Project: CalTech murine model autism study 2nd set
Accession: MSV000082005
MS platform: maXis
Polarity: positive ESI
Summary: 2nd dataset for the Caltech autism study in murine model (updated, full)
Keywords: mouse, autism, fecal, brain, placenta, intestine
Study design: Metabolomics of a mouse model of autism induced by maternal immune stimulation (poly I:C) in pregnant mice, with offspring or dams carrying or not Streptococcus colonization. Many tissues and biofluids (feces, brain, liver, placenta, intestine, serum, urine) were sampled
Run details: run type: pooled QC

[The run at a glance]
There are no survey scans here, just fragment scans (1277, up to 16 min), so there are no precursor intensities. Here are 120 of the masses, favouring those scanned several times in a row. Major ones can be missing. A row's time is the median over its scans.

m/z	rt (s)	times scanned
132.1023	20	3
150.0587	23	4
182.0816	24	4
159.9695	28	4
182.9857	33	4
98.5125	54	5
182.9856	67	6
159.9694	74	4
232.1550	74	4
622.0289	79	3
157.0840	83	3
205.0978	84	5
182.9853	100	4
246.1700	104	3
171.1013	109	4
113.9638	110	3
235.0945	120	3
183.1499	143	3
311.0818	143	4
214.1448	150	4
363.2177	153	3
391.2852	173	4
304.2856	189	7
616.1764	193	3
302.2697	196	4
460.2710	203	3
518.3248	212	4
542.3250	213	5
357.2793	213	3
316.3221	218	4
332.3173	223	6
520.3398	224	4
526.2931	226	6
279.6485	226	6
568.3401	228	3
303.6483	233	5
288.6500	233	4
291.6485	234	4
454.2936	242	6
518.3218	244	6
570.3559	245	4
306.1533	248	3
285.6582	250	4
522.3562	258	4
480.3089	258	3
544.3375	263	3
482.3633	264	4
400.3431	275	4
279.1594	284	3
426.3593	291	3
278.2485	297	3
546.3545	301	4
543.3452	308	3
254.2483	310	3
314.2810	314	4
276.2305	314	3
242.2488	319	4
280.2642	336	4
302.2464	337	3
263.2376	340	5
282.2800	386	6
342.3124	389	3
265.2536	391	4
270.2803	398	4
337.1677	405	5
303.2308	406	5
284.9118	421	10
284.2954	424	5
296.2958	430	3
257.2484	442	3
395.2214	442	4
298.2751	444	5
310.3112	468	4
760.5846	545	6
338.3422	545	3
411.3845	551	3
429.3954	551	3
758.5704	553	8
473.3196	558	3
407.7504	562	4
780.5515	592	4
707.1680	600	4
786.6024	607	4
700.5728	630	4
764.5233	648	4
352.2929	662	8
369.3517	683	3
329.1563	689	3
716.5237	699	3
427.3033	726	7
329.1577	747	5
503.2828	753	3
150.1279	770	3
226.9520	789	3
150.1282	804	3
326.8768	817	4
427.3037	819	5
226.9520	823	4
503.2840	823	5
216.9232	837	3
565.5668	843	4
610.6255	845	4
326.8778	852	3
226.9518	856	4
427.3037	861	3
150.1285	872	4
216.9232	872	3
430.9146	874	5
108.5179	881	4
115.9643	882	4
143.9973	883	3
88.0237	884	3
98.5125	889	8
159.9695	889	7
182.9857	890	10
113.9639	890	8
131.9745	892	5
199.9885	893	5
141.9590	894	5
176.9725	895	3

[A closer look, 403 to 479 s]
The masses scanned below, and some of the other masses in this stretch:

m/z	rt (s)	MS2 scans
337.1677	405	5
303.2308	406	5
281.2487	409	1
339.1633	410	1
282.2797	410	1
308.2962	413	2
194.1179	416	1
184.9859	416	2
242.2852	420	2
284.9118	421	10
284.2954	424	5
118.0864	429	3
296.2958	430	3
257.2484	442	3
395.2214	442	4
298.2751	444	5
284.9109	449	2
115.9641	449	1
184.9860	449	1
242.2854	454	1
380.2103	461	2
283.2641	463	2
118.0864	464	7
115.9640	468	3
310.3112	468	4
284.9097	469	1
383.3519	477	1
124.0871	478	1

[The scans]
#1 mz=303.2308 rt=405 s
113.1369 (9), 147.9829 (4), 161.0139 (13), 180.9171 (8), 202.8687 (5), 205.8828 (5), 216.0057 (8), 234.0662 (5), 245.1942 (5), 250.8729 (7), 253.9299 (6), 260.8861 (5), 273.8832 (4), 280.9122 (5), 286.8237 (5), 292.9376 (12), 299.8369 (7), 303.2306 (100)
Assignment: Composition C18H32NaO2+; not identified further. Another ion of the same compound would help confirm this.

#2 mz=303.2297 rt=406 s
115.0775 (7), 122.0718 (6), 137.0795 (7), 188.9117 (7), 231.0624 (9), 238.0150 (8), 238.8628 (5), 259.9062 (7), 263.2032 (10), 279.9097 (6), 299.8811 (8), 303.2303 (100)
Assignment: Composition C18H32NaO2+; not identified further. Another ion of the same compound would help confirm this.

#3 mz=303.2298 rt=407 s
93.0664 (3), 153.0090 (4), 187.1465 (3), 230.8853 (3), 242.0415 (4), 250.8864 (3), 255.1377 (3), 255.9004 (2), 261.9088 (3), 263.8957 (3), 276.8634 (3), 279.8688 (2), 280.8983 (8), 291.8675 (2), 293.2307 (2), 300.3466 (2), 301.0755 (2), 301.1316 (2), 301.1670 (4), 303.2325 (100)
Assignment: Composition C18H32NaO2+; not identified further. Another ion of the same compound would help confirm this.

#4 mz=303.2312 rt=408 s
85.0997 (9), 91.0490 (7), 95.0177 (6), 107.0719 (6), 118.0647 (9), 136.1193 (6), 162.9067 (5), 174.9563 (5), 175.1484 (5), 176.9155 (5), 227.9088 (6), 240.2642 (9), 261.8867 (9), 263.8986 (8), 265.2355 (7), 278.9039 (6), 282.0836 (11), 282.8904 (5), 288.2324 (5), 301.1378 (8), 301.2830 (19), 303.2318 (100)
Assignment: Composition C18H32NaO2+; not identified further. Another ion of the same compound would help confirm this.

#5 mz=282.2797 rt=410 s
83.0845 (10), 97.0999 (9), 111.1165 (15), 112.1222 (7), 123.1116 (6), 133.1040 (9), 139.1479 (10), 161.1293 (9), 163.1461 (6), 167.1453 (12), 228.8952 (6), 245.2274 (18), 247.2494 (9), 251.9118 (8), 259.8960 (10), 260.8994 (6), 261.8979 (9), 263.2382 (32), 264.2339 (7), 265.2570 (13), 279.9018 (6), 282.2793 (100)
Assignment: Ion formula probably C18H36NO+.

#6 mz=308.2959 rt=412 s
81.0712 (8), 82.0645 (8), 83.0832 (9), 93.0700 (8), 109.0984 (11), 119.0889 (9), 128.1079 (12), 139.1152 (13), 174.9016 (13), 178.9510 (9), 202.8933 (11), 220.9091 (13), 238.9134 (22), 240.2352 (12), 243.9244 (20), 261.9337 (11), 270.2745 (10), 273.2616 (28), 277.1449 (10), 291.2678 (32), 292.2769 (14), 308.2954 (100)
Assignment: Neutral losses: NH3 to 291.2678. Ion formula probably C20H38NO+.

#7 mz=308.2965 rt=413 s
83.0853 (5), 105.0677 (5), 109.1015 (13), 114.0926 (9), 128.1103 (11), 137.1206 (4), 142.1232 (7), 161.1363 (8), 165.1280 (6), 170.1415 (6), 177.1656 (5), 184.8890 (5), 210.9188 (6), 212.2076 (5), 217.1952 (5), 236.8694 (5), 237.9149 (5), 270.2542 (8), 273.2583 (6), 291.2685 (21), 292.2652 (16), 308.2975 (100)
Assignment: Neutral losses: NH3 to 291.2685, H2O + NH3 to 273.2583. Ion formula probably C20H38NO+.

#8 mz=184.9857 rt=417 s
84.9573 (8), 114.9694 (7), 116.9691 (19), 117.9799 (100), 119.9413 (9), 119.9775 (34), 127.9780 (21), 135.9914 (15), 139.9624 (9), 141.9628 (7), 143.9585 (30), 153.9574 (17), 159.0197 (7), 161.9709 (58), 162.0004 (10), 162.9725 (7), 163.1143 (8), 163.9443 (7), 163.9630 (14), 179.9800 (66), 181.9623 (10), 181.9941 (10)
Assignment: Reads as inorganic or metal-containing ion.

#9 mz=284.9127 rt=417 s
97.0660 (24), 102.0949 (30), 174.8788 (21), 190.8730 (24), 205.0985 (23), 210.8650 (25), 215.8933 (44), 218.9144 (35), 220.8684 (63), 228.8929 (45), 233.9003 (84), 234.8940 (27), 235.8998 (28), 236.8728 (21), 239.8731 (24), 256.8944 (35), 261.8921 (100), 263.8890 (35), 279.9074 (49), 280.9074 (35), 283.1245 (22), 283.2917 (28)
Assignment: No confident match or formula.

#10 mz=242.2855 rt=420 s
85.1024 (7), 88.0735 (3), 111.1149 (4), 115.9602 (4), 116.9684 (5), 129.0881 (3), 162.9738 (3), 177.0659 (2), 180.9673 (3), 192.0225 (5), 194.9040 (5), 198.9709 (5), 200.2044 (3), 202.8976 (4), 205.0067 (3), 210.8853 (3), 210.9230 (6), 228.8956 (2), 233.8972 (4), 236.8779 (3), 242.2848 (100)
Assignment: Ion formula probably C16H36N+.

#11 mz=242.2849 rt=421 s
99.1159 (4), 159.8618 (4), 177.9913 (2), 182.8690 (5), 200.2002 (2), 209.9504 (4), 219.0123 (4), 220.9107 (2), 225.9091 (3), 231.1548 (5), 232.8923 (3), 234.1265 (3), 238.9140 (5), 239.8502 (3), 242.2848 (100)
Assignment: Ion formula probably C16H36N+.

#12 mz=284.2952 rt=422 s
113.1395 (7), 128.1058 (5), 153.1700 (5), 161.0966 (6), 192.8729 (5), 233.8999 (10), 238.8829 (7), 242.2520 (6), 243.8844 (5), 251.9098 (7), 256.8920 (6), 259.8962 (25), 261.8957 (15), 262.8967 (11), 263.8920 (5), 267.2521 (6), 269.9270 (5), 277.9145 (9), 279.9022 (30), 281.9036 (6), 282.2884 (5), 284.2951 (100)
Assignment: Ion formula probably C18H38NO+.

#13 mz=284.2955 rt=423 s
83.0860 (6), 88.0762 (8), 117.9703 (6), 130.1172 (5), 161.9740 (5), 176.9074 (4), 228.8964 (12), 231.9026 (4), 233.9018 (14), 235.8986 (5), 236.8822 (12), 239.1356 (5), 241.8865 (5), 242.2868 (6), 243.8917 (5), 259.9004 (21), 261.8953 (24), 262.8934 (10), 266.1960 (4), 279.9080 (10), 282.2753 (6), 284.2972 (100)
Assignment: Ion formula probably C18H38NO+.

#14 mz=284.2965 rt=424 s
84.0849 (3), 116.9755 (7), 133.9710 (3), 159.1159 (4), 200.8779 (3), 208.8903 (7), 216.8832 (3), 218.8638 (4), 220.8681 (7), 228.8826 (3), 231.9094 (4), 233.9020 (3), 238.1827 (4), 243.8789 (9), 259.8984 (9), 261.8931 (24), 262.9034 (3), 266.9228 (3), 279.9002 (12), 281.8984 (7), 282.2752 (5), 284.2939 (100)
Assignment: Ion formula probably C18H38NO+. A better scan would help confirm this.

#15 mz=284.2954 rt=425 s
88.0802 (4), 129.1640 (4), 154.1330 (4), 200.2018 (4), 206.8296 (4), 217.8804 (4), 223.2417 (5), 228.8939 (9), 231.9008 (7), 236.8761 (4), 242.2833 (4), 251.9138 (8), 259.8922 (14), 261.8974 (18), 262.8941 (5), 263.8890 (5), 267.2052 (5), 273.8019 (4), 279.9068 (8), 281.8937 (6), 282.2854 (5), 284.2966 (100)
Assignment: Assigned ions: 223.2417 C16H31+, 129.1640 C9H21+. Ion formula probably C18H38NO+.

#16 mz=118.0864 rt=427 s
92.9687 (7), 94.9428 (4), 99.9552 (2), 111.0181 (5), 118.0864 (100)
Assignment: Composition C5H12NO2+; not identified further.

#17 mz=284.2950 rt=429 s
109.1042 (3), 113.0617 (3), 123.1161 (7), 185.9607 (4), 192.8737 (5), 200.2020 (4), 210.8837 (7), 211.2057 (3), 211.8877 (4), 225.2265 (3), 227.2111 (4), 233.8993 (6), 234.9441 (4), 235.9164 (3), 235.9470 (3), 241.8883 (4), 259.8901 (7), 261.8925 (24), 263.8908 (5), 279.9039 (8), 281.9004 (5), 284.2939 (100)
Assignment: Ion formula probably C18H38NO+.

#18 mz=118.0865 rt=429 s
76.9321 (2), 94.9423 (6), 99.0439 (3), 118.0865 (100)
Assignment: Ion formula probably C5H12NO2+. A better scan would help confirm this.

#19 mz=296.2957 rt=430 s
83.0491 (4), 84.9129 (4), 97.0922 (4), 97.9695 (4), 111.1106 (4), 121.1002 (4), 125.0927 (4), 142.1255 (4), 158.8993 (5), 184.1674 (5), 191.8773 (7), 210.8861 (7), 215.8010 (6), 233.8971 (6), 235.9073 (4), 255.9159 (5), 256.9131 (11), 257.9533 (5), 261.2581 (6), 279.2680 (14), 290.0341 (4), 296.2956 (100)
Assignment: Neutral losses: NH3 to 279.2680, H2O + NH3 to 261.2581. Ion formula probably C19H38NO+.

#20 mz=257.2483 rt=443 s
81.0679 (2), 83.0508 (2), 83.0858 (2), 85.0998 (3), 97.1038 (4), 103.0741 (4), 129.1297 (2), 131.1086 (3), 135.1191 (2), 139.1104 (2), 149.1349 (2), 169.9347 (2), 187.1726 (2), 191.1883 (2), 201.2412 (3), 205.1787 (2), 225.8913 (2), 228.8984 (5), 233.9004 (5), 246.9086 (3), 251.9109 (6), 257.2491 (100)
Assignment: Ion formula probably C16H33O2+.

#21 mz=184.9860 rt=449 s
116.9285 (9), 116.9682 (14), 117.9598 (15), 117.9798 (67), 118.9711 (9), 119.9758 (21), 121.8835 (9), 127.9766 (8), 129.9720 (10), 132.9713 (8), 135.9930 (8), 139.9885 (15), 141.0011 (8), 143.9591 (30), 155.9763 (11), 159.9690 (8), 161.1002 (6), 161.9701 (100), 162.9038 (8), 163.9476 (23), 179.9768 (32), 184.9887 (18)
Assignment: Reads as inorganic or metal-containing ion.

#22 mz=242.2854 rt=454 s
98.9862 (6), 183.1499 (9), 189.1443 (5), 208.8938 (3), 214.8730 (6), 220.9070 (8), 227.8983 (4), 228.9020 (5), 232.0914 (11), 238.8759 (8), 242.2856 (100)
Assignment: Ion formula probably C16H36N+.

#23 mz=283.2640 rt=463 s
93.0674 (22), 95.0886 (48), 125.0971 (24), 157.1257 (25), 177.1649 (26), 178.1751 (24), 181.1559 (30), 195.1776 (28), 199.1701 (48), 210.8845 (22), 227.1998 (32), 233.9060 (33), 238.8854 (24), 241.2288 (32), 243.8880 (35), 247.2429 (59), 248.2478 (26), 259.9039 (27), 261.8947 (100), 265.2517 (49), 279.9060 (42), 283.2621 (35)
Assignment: Neutral losses: 2 H2O to 247.2429. Composition C18H35O2+; not identified further. Much of the strong signal is not assigned to this ion.

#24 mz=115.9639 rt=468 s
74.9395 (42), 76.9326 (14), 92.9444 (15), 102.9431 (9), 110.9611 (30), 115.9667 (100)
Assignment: Reads as inorganic or metal-containing ion.

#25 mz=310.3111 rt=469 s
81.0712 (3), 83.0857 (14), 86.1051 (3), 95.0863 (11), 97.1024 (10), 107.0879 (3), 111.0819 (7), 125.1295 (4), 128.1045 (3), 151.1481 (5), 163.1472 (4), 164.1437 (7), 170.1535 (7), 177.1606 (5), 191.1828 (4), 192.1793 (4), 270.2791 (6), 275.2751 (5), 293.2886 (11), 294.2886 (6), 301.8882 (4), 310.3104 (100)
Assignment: Neutral losses: H2O + NH3 to 275.2751. Probably FA 20:1 amide, C20H39NO, as [M+H]+.

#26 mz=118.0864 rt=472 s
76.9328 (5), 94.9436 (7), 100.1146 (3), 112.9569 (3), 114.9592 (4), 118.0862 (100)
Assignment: Composition C5H12NO2+; not identified further.

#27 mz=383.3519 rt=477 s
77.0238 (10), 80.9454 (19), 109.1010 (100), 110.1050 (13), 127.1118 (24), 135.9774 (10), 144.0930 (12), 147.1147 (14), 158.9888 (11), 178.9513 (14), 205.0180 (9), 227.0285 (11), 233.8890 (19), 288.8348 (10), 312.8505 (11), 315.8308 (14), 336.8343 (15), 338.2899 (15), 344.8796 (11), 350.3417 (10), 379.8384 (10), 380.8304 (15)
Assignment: Fragment formulas: 127.1118 C8H15O+, 109.1010 C8H13+, 77.0238 C2H5O3+. Ion formula probably C24H47O3+. Much of the strong signal is not assigned to this ion.

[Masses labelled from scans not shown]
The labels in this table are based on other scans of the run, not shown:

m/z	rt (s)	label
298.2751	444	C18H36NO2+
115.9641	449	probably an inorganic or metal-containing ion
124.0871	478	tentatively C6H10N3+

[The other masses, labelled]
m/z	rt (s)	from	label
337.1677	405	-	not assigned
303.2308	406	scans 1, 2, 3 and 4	probably C18H32NaO2+
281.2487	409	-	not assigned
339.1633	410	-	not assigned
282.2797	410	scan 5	tentatively C18H36NO+
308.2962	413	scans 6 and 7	tentatively C20H38NO+
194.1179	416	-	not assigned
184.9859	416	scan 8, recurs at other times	probably an inorganic or metal-containing ion (perhaps background, or a peak's tail)
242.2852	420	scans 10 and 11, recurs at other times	tentatively C16H36N+ (perhaps background, or a peak's tail)
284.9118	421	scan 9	not assigned
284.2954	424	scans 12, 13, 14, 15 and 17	tentatively C18H38NO+
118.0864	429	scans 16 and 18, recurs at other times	probably C5H12NO2+ (perhaps background, or a peak's tail)
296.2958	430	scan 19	tentatively C19H38NO+
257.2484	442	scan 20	tentatively C16H33O2+
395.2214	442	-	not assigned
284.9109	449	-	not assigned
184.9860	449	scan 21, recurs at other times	probably an inorganic or metal-containing ion (perhaps background, or a peak's tail)
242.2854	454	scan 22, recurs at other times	tentatively C16H36N+ (perhaps background, or a peak's tail)
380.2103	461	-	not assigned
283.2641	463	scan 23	probably C18H35O2+ (the spectrum may be mixed)
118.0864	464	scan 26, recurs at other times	probably C5H12NO2+ (perhaps background, or a peak's tail)
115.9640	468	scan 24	probably an inorganic or metal-containing ion
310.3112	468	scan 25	likely FA 20:1 amide, C20H39NO [M+H]+
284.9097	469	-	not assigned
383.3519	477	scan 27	tentatively C24H47O3+ (the spectrum may be mixed)